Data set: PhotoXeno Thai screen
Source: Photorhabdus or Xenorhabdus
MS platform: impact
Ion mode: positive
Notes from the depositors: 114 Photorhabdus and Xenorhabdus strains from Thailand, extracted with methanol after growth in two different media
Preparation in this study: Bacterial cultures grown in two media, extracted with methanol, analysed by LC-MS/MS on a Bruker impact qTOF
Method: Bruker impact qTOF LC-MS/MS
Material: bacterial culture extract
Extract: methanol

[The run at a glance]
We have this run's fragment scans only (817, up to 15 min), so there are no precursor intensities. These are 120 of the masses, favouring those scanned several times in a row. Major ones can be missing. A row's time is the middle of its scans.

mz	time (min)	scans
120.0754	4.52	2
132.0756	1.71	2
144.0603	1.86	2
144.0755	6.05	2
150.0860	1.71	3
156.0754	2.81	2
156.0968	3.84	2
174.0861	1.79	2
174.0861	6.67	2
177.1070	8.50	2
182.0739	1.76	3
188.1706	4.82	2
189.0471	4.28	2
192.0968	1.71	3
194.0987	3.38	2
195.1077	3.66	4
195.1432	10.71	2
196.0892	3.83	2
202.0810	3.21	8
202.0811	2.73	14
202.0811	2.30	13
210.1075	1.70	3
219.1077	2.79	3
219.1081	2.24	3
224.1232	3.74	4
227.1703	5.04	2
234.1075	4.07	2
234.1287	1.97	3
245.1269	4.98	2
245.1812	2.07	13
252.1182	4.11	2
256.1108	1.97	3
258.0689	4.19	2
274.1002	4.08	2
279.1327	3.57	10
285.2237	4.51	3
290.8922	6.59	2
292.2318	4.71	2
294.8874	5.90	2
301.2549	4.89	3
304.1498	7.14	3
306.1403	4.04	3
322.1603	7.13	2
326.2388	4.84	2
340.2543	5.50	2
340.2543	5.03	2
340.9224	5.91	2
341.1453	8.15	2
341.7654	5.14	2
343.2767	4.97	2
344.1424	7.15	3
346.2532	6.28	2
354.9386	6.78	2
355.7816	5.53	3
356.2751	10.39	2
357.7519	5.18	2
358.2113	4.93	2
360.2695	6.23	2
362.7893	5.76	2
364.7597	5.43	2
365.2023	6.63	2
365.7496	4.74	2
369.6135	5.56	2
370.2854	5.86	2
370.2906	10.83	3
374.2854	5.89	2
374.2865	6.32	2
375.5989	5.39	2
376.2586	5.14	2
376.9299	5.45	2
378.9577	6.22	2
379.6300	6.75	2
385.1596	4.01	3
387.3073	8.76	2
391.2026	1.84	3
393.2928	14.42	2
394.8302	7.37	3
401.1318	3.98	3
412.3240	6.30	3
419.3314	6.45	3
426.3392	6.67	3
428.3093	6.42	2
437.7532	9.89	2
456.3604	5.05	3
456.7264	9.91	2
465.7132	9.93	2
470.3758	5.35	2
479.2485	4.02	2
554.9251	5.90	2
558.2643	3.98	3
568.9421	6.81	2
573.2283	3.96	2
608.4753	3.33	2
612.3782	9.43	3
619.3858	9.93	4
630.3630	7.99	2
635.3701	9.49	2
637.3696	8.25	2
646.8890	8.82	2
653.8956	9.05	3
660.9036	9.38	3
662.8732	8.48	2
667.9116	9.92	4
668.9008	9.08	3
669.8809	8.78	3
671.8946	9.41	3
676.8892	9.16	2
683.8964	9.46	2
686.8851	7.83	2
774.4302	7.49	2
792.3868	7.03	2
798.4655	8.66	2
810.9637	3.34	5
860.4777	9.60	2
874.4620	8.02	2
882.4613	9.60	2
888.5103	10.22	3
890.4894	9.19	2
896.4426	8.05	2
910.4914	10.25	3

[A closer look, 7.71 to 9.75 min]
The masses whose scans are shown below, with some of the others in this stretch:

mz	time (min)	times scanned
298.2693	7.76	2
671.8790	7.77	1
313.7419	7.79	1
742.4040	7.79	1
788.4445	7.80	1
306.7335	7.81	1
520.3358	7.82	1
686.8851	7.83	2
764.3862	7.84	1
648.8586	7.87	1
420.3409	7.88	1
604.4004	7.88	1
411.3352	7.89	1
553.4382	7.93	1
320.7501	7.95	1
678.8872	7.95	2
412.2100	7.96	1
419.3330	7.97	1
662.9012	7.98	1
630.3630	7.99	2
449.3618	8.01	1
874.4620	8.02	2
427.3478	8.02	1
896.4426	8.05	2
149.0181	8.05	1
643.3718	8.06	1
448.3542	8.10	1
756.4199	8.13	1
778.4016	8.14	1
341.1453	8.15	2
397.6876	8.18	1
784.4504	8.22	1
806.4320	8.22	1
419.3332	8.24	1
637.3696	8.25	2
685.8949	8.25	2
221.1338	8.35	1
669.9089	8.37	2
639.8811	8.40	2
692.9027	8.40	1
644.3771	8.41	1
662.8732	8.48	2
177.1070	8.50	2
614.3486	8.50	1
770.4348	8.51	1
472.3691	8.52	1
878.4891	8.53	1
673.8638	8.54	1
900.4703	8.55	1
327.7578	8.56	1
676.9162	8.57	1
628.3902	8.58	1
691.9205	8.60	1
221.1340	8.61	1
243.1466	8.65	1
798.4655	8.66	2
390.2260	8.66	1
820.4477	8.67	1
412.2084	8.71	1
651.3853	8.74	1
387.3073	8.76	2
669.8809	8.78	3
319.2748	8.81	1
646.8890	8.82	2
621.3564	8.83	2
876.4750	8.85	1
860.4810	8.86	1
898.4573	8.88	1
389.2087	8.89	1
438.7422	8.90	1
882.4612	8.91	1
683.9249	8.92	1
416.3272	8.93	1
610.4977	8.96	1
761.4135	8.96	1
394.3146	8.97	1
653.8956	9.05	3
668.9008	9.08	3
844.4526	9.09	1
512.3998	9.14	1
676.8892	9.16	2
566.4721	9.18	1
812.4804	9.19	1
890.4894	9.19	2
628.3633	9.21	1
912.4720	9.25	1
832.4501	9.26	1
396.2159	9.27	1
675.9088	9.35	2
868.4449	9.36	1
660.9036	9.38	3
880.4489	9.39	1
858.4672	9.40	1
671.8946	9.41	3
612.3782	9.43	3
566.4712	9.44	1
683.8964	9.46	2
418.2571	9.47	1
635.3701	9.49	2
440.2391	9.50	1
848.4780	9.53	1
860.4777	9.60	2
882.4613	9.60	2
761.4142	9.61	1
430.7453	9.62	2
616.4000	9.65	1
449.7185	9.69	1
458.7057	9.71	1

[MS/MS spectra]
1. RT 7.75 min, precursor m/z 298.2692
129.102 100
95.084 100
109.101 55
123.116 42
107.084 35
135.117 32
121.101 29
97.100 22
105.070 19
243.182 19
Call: By mass alone: 97.100 C7H13+.

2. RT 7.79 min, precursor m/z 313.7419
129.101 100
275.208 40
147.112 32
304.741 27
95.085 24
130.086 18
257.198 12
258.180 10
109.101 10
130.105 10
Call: By mass alone: 109.101 C8H13+.

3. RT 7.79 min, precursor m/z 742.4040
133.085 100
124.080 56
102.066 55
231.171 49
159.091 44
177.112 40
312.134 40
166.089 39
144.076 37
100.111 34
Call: C37H56N7O9+; most likely C37H55N7O9 as [M+H]+. No structure assigned. This scan alone may not settle the call.
Peaks: 159.091 = C10H11N2+; 144.076 = C5H10N3O2+; 102.066 = C3H8N3O+; 100.111 = C6H14N+

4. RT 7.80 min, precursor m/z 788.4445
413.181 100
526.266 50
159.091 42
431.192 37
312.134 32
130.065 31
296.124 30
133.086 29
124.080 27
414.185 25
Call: Ion formula probably C39H62N7O10+.
Peaks: 159.091 = C10H11N2+; 130.065 = C9H8N+

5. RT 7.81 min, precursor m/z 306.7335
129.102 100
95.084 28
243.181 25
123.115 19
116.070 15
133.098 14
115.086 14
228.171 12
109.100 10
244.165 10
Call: Unassigned.

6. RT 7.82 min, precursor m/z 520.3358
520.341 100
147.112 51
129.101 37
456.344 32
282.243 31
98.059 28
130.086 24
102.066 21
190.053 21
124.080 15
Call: C25H50N3O6S+; most likely C25H49N3O6S as [M+H]+. No structure assigned. Likely class: Polypeptides.
Peaks: 520.341 = C25H50N3O6S+ (precursor); 456.344 = C24H46N3O5+; 282.243 = C17H32NO2+; 190.053 = C7H12NO3S+; 147.112 = C6H15N2O2+; 130.086 = C6H12NO2+; 102.066 = C3H8N3O+; 98.059 = C5H8NO+
Chance of each structure for C25H49N3O6S [M+H]+: CCCCCCCCCCCC(O)CC(=O)NC(CCS(C)=O)C(=O)NC(CCCCN)C(=O)O (in silico) 21%; not listed 79%

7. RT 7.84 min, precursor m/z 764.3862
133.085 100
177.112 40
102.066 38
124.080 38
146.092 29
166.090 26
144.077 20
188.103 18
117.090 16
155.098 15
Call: Elutes with scan 3, and the two masses fit one molecule, C37H55N7O9, as [M+H]+ there and [M+Na]+ here. The ion is then C37H55N7NaO9+.
Peaks: 117.090 = C6H13O2+; 102.066 = C3H8N3O+

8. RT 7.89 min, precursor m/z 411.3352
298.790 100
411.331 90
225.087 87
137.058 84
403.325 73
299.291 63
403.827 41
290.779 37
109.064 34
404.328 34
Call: Unassigned.

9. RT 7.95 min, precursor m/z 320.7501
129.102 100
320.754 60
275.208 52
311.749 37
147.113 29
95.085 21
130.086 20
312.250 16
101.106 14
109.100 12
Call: By mass alone: 101.106 C5H13N2+.

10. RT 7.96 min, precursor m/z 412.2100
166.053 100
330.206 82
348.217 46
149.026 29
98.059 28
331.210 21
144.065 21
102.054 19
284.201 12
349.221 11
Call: By mass alone: 102.054 C4H8NO2+. Candidate ion formulas, none certain: C21H34NO5S+ 0.19.

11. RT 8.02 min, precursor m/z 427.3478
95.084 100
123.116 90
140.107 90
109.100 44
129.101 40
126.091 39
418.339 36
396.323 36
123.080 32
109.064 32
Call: Candidate ion formulas, none certain: C24H47N2O4+ 0.15.

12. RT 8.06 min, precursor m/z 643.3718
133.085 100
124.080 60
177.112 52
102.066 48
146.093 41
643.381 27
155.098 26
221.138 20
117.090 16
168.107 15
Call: C33H51N6O7+; most likely C33H50N6O7 as [M+H]+. No structure assigned. Likely class: Carboxylic acids and derivatives. This scan alone may not settle the call.
Peaks: 643.381 = C33H51N6O7+ (precursor); 117.090 = C6H13O2+; 102.066 = C3H8N3O+

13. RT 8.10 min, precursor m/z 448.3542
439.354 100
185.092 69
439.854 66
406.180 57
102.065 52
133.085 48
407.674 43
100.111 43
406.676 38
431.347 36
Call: By mass alone: 100.111 C6H14N+.

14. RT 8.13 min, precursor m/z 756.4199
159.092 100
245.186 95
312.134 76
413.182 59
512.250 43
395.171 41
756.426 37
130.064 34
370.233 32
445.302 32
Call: [M+H]+ of C38H57N7O9; a weak lead is CCC(C)C1NC(=O)C(C(C)C)NC(=O)C(C(C)O)NC(=O)C(Cc2c[nH]c3ccccc23)NC(=O)C(NC(C)=O)C(C)OC(=O)C(CC(C)C)NC1=O or something close to it. Likely class: Peptidomimetics.
Peaks: 756.426 = C38H58N7O9+ (precursor); 512.250 = C26H34N5O6+; 159.092 = C10H11N2+; 130.064 = C9H8N+
Chance of each structure for C38H57N7O9 [M+H]+: CCC(C)C1NC(=O)C(C(C)C)NC(=O)C(C(C)O)NC(=O)C(Cc2c[nH]c3ccccc23)NC(=O)C(NC(C)=O)C(C)OC(=O)C(CC(C)C)NC1=O 38%; not listed 62%

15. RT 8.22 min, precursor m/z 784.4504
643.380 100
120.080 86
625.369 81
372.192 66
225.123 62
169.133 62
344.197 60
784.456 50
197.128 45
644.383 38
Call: Likely Xentrivalpeptide B, CC(=O)NC(C(=O)NC1C(=O)NC(Cc2ccccc2)C(=O)N2CCCC2C(=O)NC(C(C)C)C(=O)NC(C(C)C)C(=O)NC(C(C)C)C(=O)OC1C)C(C)C or a close isomer (C40H61N7O9, [M+H]+). Likely class: Peptidomimetics.
Peaks: 784.456 = C40H62N7O9+ (precursor); 225.123 = C11H17N2O3+; 197.128 = C10H17N2O2+; 169.133 = C9H17N2O+; 120.080 = C8H10N+

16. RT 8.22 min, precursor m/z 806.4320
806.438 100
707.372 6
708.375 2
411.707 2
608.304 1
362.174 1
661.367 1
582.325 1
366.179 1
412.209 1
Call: Comes out with scan 15, and the two masses fit one molecule, C40H61N7O9, as [M+H]+ there and [M+Na]+ here. [M+Na]+ of C40H61N7O9; a weak lead is Xentrivalpeptide B, CC(=O)NC(C(=O)NC1C(=O)NC(Cc2ccccc2)C(=O)N2CCCC2C(=O)NC(C(C)C)C(=O)NC(C(C)C)C(=O)NC(C(C)C)C(=O)OC1C)C(C)C or something close to it. Another ion of the same compound would help confirm this.

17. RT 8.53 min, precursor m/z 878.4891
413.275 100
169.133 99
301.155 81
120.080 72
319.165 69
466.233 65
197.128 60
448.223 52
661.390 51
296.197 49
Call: C46H68N7O10+; most likely C46H67N7O10 as [M+H]+. No structure assigned.
Peaks: 197.128 = C10H17N2O2+; 169.133 = C9H17N2O+; 120.080 = C8H10N+

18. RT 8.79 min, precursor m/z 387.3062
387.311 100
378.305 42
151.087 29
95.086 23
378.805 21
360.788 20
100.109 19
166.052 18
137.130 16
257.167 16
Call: By mass alone: 95.086 C7H11+.

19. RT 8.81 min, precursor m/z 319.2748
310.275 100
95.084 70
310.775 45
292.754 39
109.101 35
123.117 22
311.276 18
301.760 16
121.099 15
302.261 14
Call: By mass alone: 123.117 C9H15+.

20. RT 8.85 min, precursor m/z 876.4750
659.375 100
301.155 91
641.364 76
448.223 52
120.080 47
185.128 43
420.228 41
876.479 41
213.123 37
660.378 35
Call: C46H66N7O10+; most likely C46H65N7O10 as [M+H]+. No structure assigned. Likely class: Peptidomimetics.
Peaks: 876.479 = C46H66N7O10+ (precursor); 213.123 = C10H17N2O3+; 185.128 = C9H17N2O2+; 120.080 = C8H10N+
Chance of each structure for C46H65N7O10 [M+H]+: CC(C)C(NC(=O)Cc1ccccc1)C(=O)NC1C(=O)NC(Cc2ccccc2)C(=O)N2CC(O)CC2C(=O)NC(C(C)C)C(=O)NC(C(C)C)C(=O)NC(C(C)C)C(=O)OC1C (in silico) 15%; not listed 85%

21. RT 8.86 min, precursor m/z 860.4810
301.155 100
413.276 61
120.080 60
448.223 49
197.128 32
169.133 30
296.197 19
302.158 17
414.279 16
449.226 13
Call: [M+H]+ of C46H65N7O9; a weak lead is xentrivalpeptide A, CC(C)C(NC(=O)Cc1ccccc1)C(=O)NC1C(=O)NC(Cc2ccccc2)C(=O)N2CCCC2C(=O)NC(C(C)C)C(=O)NC(C(C)C)C(=O)NC(C(C)C)C(=O)OC1C or something close to it.
Peaks: 197.128 = C10H17N2O2+; 169.133 = C9H17N2O+; 120.080 = C8H10N+
Chance of each structure for C46H65N7O9 [M+H]+: xentrivalpeptide A, CC(C)C(NC(=O)Cc1ccccc1)C(=O)NC1C(=O)NC(Cc2ccccc2)C(=O)N2CCCC2C(=O)NC(C(C)C)C(=O)NC(C(C)C)C(=O)NC(C(C)C)C(=O)OC1C 14%; not listed 86%

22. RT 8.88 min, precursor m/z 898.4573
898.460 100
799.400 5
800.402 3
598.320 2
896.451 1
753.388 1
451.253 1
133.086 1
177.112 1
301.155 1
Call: Comes out with scan 20, and together they fit one molecule, C46H65N7O10, as [M+H]+ there and [M+Na]+ here. That would make the ion C46H65N7NaO10+.

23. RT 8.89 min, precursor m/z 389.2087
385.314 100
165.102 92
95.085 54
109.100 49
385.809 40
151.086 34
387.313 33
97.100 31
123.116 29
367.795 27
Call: By mass alone: 97.100 C7H13+.

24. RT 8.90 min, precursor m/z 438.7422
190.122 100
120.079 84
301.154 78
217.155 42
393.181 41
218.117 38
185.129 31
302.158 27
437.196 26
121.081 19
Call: Not annotated.

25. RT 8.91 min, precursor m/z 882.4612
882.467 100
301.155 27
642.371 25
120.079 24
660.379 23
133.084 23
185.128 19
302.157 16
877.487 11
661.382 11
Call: Elutes with scan 21, and together they fit one molecule, C46H65N7O9, as [M+H]+ there and [M+Na]+ here. So this ion is probably C46H65N7NaO9+.

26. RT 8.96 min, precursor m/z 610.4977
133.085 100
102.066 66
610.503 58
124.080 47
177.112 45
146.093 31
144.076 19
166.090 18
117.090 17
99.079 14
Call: C36H68NO6+; most likely C36H64O6 as [M+NH4]+. No structure assigned. This scan alone may not settle the call.
Peaks: 610.503 = C36H68NO6+ (precursor); 117.090 = C6H13O2+; 99.079 = C6H11O+

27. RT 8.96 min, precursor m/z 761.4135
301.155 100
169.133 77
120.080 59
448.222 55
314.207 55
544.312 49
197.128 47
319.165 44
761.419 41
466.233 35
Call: C41H57N6O8+; most likely C41H56N6O8 as [M+H]+. No structure assigned. Likely class: Peptidomimetics.
Peaks: 761.419 = C41H57N6O8+ (precursor); 197.128 = C10H17N2O2+; 169.133 = C9H17N2O+; 120.080 = C8H10N+
Chance of each structure for C41H56N6O8 [M+H]+: xentrivalpeptide Q, CC(C)C(NC(=O)Cc1ccccc1)C(=O)NC1C(=O)NC(Cc2ccccc2)C(=O)N2CCCC2C(=O)NC(C(C)C)C(=O)NC(C(C)C)C(=O)OC1C 13%; not listed 87%

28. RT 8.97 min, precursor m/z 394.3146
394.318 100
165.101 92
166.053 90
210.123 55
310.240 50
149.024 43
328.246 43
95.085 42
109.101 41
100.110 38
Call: By mass alone: 100.110 C6H14N+.

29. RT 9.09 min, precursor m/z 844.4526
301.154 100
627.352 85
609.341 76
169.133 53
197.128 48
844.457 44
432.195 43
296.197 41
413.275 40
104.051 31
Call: Level 3: related to the [M+H]+ ion of xentrivalpeptide A, CC(C)C(NC(=O)Cc1ccccc1)C(=O)NC1C(=O)NC(Cc2ccccc2)C(=O)N2CCCC2C(=O)NC(C(C)C)C(=O)NC(C(C)C)C(=O)NC(C(C)C)C(=O)OC1C, with -CH4 (-16.0313 Da). (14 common, 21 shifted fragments) Ion C45H62N7O9+, neutral C45H61N7O9. The link is tentative.
Peaks: 844.457 = C45H62N7O9+ (precursor); 197.128 = C10H17N2O2+; 169.133 = C9H17N2O+

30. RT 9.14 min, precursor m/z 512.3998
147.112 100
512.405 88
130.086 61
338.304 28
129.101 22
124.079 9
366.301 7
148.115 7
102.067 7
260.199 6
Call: C28H54N3O5+; most likely C28H53N3O5 as [M+H]+. No structure assigned.
Peaks: 512.405 = C28H54N3O5+ (precursor); 338.304 = C21H40NO2+; 260.199 = C17H26NO+; 147.112 = C6H15N2O2+; 130.086 = C6H12NO2+; 102.067 = C3H8N3O+

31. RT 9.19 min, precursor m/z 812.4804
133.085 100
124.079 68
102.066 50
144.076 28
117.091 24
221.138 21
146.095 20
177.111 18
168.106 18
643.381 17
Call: C42H66N7O9+; most likely C42H65N7O9 as [M+H]+. No structure assigned. This scan alone may not settle the call.
Peaks: 146.095 = C10H12N+; 144.076 = C5H10N3O2+; 117.091 = C6H13O2+; 102.066 = C3H8N3O+
Chance of each structure for C42H65N7O9 [M+H]+: Xentrivalpeptide D, CCCC(=O)NC(C(=O)NC1C(=O)NC(Cc2ccccc2)C(=O)N2CCCC2C(=O)NC(C(C)C)C(=O)NC(C(C)C)C(=O)NC(C(C)C)C(=O)OC1C)C(C)C 19%; not listed 81%

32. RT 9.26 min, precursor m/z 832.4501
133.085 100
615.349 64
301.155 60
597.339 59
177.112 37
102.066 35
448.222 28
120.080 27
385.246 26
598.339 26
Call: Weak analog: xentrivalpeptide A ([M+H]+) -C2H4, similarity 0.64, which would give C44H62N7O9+.

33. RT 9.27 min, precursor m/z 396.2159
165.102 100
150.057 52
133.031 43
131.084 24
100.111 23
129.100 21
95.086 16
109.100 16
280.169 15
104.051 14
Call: C21H34NO4S+; most likely C21H33NO4S as [M+H]+. No structure assigned. Likely class: Carboxylic acids and derivatives. This scan alone may not settle the call.
Peaks: 150.057 = C5H12NO2S+; 133.031 = C5H9O2S+; 131.084 = C10H11+; 109.100 = C8H13+; 104.051 = C4H10NS+; 100.111 = C6H14N+; 95.086 = C7H11+

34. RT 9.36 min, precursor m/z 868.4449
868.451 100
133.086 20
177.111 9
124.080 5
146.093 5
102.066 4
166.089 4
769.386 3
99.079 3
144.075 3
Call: [M+Na]+ of C45H63N7O9; a weak lead is Xentrivalpeptide O, CCC1NC(=O)C(C(C)C)NC(=O)C2CCCN2C(=O)C(Cc2ccccc2)NC(=O)C(NC(=O)C(NC(=O)Cc2ccccc2)C(C)C)C(C)OC(=O)C(C(C)C)NC1=O or something close to it. Another ion of the same compound would help confirm this.
Peaks: 868.451 = C45H63N7NaO9+ (precursor); 102.066 = C3H8N3O+; 99.079 = C6H11O+

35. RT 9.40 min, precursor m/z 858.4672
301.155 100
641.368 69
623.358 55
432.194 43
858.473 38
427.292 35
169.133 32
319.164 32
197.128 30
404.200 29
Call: Ion formula probably C46H64N7O9+.
Peaks: 858.473 = C46H64N7O9+ (precursor); 197.128 = C10H17N2O2+; 169.133 = C9H17N2O+

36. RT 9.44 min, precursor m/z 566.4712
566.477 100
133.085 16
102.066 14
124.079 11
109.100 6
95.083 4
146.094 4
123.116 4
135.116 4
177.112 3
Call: No annotation.

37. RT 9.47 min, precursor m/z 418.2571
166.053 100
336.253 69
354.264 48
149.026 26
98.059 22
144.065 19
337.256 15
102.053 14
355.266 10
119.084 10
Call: By mass alone: 102.053 C4H8NO2+. Candidate ion formulas, none certain: C21H40NO5S+ 0.16.

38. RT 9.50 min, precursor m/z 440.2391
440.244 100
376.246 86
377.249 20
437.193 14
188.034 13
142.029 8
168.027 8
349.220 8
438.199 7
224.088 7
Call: Candidate ion formulas, none certain: C26H34NO5+ 0.83; C18H38N3O7S+ 0.10. Under C26H34NO5+: fragments: 224.088 C11H14NO4+, 188.034 C10H6NO3+, 168.027 C7H6NO4+.

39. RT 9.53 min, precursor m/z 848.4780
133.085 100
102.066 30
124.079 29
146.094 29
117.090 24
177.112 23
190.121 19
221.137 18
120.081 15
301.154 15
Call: Ion formula probably C45H64N7O9+. The selected precursor is its M+2 isotope peak.

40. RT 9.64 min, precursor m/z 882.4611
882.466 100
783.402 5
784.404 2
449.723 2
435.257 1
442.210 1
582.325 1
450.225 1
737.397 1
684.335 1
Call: [M+Na]+ of C46H65N7O9; a weak lead is xentrivalpeptide A, CC(C)C(NC(=O)Cc1ccccc1)C(=O)NC1C(=O)NC(Cc2ccccc2)C(=O)N2CCCC2C(=O)NC(C(C)C)C(=O)NC(C(C)C)C(=O)NC(C(C)C)C(=O)OC1C or something close to it. Another ion of the same compound would help confirm this.

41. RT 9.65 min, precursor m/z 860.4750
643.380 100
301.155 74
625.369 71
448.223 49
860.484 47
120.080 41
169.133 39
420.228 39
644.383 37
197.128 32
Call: Elutes with scan 40, and the two masses fit one molecule, C46H65N7O9, as [M+Na]+ there and [M+H]+ here. [M+H]+ of C46H65N7O9; a weak lead is xentrivalpeptide A, CC(C)C(NC(=O)Cc1ccccc1)C(=O)NC1C(=O)NC(Cc2ccccc2)C(=O)N2CCCC2C(=O)NC(C(C)C)C(=O)NC(C(C)C)C(=O)NC(C(C)C)C(=O)OC1C or something close to it. Likely class: Peptidomimetics.
Peaks: 860.484 = C46H66N7O9+ (precursor); 197.128 = C10H17N2O2+; 169.133 = C9H17N2O+; 120.080 = C8H10N+
Chance of each structure for C46H65N7O9 [M+H]+: xentrivalpeptide A, CC(C)C(NC(=O)Cc1ccccc1)C(=O)NC1C(=O)NC(Cc2ccccc2)C(=O)N2CCCC2C(=O)NC(C(C)C)C(=O)NC(C(C)C)C(=O)NC(C(C)C)C(=O)OC1C 25%; not listed 75%

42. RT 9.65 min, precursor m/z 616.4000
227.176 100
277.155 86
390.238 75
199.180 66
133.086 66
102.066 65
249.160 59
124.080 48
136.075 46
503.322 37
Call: C33H54N5O6+; most likely C33H53N5O6 as [M+H]+. No structure assigned. Likely class: Carboxylic acids and derivatives.
Peaks: 390.238 = C21H32N3O4+; 199.180 = C11H23N2O+; 136.075 = C8H10NO+; 102.066 = C3H8N3O+

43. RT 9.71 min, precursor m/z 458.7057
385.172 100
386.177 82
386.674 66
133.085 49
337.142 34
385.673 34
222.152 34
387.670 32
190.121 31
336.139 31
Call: No annotation.

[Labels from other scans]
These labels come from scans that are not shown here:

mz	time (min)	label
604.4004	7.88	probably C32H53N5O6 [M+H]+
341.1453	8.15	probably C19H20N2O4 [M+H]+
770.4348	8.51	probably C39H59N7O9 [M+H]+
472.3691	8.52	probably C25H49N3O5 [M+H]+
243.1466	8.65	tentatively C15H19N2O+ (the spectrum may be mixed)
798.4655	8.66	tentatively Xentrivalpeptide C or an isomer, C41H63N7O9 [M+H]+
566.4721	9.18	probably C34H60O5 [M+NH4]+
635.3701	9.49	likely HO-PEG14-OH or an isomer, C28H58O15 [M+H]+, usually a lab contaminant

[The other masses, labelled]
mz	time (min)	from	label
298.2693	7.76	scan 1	unlabelled
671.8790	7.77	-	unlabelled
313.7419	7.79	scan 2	unlabelled
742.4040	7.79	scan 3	probably C37H55N7O9 [M+H]+
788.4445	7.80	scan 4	tentatively C39H62N7O10+
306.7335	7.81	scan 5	unlabelled
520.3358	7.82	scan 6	probably C25H49N3O6S [M+H]+
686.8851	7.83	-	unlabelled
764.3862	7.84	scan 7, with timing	probably [M+Na]+ of the molecule that gives 742.4040 (C37H55N7O9)
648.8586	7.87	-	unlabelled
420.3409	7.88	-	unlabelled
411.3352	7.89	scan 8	unlabelled
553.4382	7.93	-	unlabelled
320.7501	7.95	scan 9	unlabelled
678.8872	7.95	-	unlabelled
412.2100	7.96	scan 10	unlabelled
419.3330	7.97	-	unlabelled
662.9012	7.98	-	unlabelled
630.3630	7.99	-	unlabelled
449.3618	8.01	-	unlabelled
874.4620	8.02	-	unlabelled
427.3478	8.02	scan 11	unlabelled
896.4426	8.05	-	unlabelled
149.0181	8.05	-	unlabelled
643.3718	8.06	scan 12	probably C33H50N6O7 [M+H]+
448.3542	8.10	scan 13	unlabelled
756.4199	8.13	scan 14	tentatively CCC(C)C1NC(=O)C(C(C)C)NC(=O)C(C(C)O)NC(=O)C(Cc2c[nH]c3ccccc23)NC(=O)C(NC(C)=O)C(C)OC(=O)C(CC(C)C)NC1=O or an isomer, C38H57N7O9 [M+H]+
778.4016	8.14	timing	probably [M+Na]+ of the molecule that gives 756.4199 (C38H57N7O9)
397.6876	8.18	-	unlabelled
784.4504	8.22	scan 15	likely Xentrivalpeptide B or an isomer, C40H61N7O9 [M+H]+
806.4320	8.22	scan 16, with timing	probably [M+Na]+ of the molecule that gives 784.4504 (likely Xentrivalpeptide B or an isomer)
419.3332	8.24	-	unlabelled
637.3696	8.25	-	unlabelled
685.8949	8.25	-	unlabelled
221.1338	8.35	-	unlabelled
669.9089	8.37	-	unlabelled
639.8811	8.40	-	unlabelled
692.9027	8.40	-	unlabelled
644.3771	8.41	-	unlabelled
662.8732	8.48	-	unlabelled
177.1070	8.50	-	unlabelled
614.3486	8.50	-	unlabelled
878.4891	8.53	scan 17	probably C46H67N7O10 [M+H]+
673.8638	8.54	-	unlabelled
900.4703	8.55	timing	probably [M+Na]+ of the molecule that gives 878.4891 (C46H67N7O10)
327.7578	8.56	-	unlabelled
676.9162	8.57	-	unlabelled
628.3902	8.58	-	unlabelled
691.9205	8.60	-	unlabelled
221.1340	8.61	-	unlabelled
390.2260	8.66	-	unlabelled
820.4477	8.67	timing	probably [M+Na]+ of the molecule that gives 798.4655 (tentatively Xentrivalpeptide C or an isomer)
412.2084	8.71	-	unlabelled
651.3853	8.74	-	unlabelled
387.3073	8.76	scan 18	unlabelled
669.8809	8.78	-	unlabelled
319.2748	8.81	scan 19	unlabelled
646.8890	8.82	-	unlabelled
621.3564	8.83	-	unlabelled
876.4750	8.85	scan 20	probably C46H65N7O10 [M+H]+
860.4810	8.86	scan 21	tentatively xentrivalpeptide A or an isomer, C46H65N7O9 [M+H]+
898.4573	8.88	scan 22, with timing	probably [M+Na]+ of the molecule that gives 876.4750 (C46H65N7O10)
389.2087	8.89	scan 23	unlabelled
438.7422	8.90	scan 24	unlabelled
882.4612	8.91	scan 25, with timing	probably [M+Na]+ of the molecule that gives 860.4810 (tentatively xentrivalpeptide A or an isomer)
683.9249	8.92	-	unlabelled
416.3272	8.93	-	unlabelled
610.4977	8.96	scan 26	probably C36H64O6 [M+NH4]+
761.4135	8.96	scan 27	probably C41H56N6O8 [M+H]+
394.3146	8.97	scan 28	unlabelled
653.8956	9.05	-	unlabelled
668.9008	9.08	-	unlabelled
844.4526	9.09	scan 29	probably C45H61N7O9 [M+H]+
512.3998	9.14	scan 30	probably C28H53N3O5 [M+H]+
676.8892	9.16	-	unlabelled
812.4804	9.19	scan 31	probably C42H65N7O9 [M+H]+
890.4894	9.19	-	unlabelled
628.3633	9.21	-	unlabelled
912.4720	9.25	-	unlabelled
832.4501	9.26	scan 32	unlabelled
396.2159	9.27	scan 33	probably C21H33NO4S [M+H]+
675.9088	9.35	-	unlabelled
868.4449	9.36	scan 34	tentatively Xentrivalpeptide O or an isomer, C45H63N7O9 [M+Na]+
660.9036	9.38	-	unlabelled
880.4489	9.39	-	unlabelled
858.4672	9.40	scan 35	tentatively C46H64N7O9+
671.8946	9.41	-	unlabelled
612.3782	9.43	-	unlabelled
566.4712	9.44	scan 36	unlabelled
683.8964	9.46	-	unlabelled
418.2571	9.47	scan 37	unlabelled
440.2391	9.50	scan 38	unlabelled
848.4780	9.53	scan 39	perhaps an isotope peak of C45H64N7O9+
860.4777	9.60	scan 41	tentatively xentrivalpeptide A or an isomer, C46H65N7O9 [M+H]+
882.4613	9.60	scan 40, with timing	probably [M+Na]+ of the molecule that gives 860.4777 (tentatively xentrivalpeptide A or an isomer)
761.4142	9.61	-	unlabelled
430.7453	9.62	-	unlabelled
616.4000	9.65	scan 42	probably C33H53N5O6 [M+H]+
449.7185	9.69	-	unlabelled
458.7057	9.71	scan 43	unlabelled

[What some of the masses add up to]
- At 7.79 min, 2 masses probably come from one molecule, C37H55N7O9: 742.4040 [M+H]+ and 764.3862 [M+Na]+.
- At 8.13 min, 2 masses probably come from one molecule, tentatively CCC(C)C1NC(=O)C(C(C)C)NC(=O)C(C(C)O)NC(=O)C(Cc2c[nH]c3ccccc23)NC(=O)C(NC(C)=O)C(C)OC(=O)C(CC(C)C)NC1=O or an isomer (C38H57N7O9): 756.4199 [M+H]+ and 778.4016 [M+Na]+.
- At 8.22 min, 2 masses probably come from one molecule, likely Xentrivalpeptide B or an isomer (C40H61N7O9): 784.4504 [M+H]+ and 806.4320 [M+Na]+.
- At 8.53 min, 2 masses probably come from one molecule, C46H67N7O10: 878.4891 [M+H]+ and 900.4703 [M+Na]+.
- At 8.66 min, 2 masses probably come from one molecule, tentatively Xentrivalpeptide C or an isomer (C41H63N7O9): 798.4655 [M+H]+ and 820.4477 [M+Na]+.
- At 8.85 min, 2 masses probably come from one molecule, C46H65N7O10: 876.4750 [M+H]+ and 898.4573 [M+Na]+.
- At 8.86 min, 2 masses probably come from one molecule, tentatively xentrivalpeptide A or an isomer (C46H65N7O9): 860.4810 [M+H]+ and 882.4612 [M+Na]+.
- At 9.60 min, 2 masses probably come from one molecule, tentatively xentrivalpeptide A or an isomer (C46H65N7O9): 860.4777 [M+H]+ and 882.4613 [M+Na]+.